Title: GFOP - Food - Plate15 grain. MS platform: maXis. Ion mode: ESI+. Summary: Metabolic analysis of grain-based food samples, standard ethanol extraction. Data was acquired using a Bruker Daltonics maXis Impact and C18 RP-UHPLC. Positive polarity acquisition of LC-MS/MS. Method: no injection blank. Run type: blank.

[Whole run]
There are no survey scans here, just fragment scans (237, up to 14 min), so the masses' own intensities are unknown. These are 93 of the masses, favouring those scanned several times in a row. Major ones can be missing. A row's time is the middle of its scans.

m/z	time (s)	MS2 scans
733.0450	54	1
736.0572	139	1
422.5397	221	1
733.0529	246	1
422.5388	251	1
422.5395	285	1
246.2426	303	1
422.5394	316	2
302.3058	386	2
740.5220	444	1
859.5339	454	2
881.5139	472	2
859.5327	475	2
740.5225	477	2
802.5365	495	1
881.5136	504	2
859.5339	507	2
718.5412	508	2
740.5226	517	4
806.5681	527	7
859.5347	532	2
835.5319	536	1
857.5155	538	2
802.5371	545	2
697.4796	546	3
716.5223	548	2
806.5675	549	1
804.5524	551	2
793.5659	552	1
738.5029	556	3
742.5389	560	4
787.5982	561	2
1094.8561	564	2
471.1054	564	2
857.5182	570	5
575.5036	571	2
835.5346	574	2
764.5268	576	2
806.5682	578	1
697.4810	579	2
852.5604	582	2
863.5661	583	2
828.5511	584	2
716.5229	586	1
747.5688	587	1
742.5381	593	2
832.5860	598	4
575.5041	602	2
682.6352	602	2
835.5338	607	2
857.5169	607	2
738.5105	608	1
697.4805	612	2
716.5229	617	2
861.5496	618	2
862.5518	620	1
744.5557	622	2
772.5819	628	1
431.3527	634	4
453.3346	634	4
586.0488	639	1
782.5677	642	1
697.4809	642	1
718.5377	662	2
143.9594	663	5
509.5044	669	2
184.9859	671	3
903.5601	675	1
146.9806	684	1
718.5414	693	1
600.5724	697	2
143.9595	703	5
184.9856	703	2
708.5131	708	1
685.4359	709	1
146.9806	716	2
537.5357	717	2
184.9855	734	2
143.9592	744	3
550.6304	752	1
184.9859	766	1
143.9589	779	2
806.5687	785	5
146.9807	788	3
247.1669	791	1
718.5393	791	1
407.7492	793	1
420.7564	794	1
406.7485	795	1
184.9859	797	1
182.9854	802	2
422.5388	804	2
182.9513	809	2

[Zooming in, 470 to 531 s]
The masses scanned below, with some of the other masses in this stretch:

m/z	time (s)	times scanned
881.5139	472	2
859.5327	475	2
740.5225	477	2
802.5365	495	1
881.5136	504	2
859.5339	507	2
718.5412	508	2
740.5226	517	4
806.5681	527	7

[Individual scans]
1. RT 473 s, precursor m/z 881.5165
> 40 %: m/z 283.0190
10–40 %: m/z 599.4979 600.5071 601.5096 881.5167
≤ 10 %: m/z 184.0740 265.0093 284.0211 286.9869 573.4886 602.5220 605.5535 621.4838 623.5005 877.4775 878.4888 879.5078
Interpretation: Likely formula C45H79O13P ([M+Na]+, ion C45H79NaO13P+). Likely class: Glycerophospholipids.
Peak assignments:
283.0190 C6H13NaO9P+
881.5167 C45H79NaO13P+ precursor

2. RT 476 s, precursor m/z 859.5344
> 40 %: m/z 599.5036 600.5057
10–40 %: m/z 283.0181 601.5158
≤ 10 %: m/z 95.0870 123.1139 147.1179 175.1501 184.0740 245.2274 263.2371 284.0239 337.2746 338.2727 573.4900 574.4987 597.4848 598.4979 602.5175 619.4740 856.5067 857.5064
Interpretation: Comes out with scan 1, and together they fit one molecule, C45H79O13P, as [M+Na]+ there and [M+H]+ here. A weak lead: PI 36:4, C45H79O13P, [M+H]+.
Peak assignments:
263.2371 C18H31O+
337.2746 C21H37O3+
599.5036 C39H67O4+
601.5158 C39H69O4+

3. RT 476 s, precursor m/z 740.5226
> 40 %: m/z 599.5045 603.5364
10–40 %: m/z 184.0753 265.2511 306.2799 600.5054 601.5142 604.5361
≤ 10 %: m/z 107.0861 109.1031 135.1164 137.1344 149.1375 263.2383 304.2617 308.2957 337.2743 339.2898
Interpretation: Composition C41H75NO8P+; not identified further. Likely class: Glycerophospholipids.
Peak assignments:
107.0861 C8H11+
135.1164 C10H15+
265.2511 C18H33O+
306.2799 C20H36NO+
308.2957 C20H38NO+
337.2743 C21H37O3+
339.2898 C21H39O3+
599.5045 C39H67O4+
603.5364 C39H71O4+

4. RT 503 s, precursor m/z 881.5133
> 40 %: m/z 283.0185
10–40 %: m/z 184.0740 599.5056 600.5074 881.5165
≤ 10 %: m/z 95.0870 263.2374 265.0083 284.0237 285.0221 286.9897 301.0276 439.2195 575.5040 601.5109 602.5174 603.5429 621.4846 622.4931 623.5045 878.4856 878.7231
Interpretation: Likely formula C45H79O13P ([M+Na]+, ion C45H79NaO13P+). Likely class: Glycerophospholipids.
Peak assignments:
283.0185 C6H13NaO9P+
599.5056 C39H67O4+
881.5165 C45H79NaO13P+ precursor

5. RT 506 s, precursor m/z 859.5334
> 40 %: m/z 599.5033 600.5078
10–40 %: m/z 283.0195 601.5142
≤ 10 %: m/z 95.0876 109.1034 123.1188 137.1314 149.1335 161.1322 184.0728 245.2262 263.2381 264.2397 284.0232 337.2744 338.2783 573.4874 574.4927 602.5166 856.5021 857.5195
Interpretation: Elutes with scan 4, and the two masses fit one molecule, C45H79O13P, as [M+Na]+ there and [M+H]+ here. A weak lead: PI 36:4, C45H79O13P, [M+H]+.
Peak assignments:
263.2381 C18H31O+
337.2744 C21H37O3+
599.5033 C39H67O4+

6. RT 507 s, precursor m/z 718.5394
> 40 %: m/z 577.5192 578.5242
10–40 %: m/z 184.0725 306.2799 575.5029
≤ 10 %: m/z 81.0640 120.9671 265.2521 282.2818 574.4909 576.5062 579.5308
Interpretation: Composition C39H77NO8P+; not identified further. Likely class: Glycerophospholipids.
Peak assignments:
265.2521 C18H33O+
306.2799 C20H36NO+
575.5029 C37H67O4+
577.5192 C37H69O4+

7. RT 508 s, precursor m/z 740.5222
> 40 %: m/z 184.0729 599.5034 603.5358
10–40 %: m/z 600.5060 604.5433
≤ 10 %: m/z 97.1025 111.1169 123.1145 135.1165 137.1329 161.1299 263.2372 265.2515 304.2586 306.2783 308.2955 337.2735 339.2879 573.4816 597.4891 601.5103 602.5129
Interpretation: Composition C39H76NNaO8P+; not identified further. Likely class: Glycerophospholipids. This ion alone may not settle the call.
Peak assignments:
135.1165 C10H15+
263.2372 C18H31O+
308.2955 C20H38NO+
337.2735 C21H37O3+
604.5433 C35H75NO4P+

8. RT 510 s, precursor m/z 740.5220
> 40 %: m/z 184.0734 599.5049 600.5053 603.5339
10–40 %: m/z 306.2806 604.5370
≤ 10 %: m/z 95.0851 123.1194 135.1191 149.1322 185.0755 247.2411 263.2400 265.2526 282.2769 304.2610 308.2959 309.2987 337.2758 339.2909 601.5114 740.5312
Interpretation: Composition C39H76NNaO8P+; not identified further. Likely class: Glycerophospholipids. This ion alone may not settle the call.
Peak assignments:
95.0851 C7H11+
149.1322 C11H17+
265.2526 C18H33O+
306.2806 C20H36NO+
308.2959 C20H38NO+
339.2909 C21H39O3+
603.5339 C37H72NaO4+

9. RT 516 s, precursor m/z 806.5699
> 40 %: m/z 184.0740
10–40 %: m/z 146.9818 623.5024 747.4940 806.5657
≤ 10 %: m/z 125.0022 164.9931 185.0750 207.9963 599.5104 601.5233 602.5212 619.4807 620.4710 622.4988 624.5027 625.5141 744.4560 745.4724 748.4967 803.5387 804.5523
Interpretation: Likely formula C46H80NO8P ([M+H]+, ion C46H81NO8P+). Likely class: Glycerophospholipids.
Peak assignments:
747.4940 C43H72O8P+ loss of C3H9N
806.5657 C46H81NO8P+ precursor

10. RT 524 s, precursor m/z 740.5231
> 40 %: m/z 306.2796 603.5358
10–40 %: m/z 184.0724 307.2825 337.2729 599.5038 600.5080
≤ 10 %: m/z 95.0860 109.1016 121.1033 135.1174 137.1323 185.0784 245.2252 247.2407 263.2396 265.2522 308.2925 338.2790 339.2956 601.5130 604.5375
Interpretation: Composition C41H75NO8P+; not identified further. Likely class: Glycerophospholipids.
Peak assignments:
265.2522 C18H33O+
306.2796 C20H36NO+
337.2729 C21H37O3+
599.5038 C39H67O4+
603.5358 C39H71O4+

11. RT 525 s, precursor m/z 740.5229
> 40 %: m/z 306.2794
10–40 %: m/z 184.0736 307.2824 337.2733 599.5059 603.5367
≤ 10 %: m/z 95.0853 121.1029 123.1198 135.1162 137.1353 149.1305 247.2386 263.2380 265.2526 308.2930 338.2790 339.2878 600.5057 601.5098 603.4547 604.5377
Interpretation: Composition C41H75NO8P+; not identified further. Likely class: Glycerophospholipids.
Peak assignments:
306.2794 C20H36NO+
308.2930 C20H38NO+
337.2733 C21H37O3+
599.5059 C39H67O4+
603.5367 C39H71O4+

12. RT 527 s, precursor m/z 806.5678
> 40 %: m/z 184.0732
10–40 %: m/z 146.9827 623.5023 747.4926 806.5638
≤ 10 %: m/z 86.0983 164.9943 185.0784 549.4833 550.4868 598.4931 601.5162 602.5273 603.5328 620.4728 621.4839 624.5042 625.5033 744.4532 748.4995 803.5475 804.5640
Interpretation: Likely formula C46H80NO8P ([M+H]+, ion C46H81NO8P+). Likely class: Glycerophospholipids.
Peak assignments:
601.5162 C39H69O4+
747.4926 C43H72O8P+ loss of C3H9N
806.5638 C46H81NO8P+ precursor

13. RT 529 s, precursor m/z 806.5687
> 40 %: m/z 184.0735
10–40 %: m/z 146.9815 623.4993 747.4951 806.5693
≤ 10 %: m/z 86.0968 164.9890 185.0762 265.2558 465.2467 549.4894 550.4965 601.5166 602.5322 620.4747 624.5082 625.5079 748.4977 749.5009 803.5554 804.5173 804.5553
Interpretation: Likely formula C46H80NO8P ([M+H]+, ion C46H81NO8P+). Likely class: Glycerophospholipids.
Peak assignments:
549.4894 C35H65O4+
601.5166 C39H69O4+
623.4993 C34H72O7P+
747.4951 C43H72O8P+ loss of C3H9N
806.5693 C46H81NO8P+ precursor

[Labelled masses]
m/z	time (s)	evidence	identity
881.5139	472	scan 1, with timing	probably [M+Na]+ of the molecule that gives 859.5327 (tentatively PI 36:4)
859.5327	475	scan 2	tentatively PI 36:4, C45H79O13P [M+H]+
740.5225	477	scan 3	C41H75NO8P+
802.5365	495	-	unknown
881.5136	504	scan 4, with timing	probably [M+Na]+ of the molecule that gives 859.5339 (tentatively PI 36:4)
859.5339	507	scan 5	tentatively PI 36:4, C45H79O13P [M+H]+
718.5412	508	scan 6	C39H77NO8P+
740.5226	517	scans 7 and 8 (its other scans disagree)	probably C39H76NNaO8P+
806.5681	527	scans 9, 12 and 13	probably C46H80NO8P [M+H]+

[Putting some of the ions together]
- At 475 s, 2 masses probably come from one molecule, tentatively PI 36:4 (C45H79O13P): 859.5327 [M+H]+ and 881.5139 [M+Na]+.
- At 507 s, 2 masses probably come from one molecule, tentatively PI 36:4 (C45H79O13P): 859.5339 [M+H]+ and 881.5136 [M+Na]+.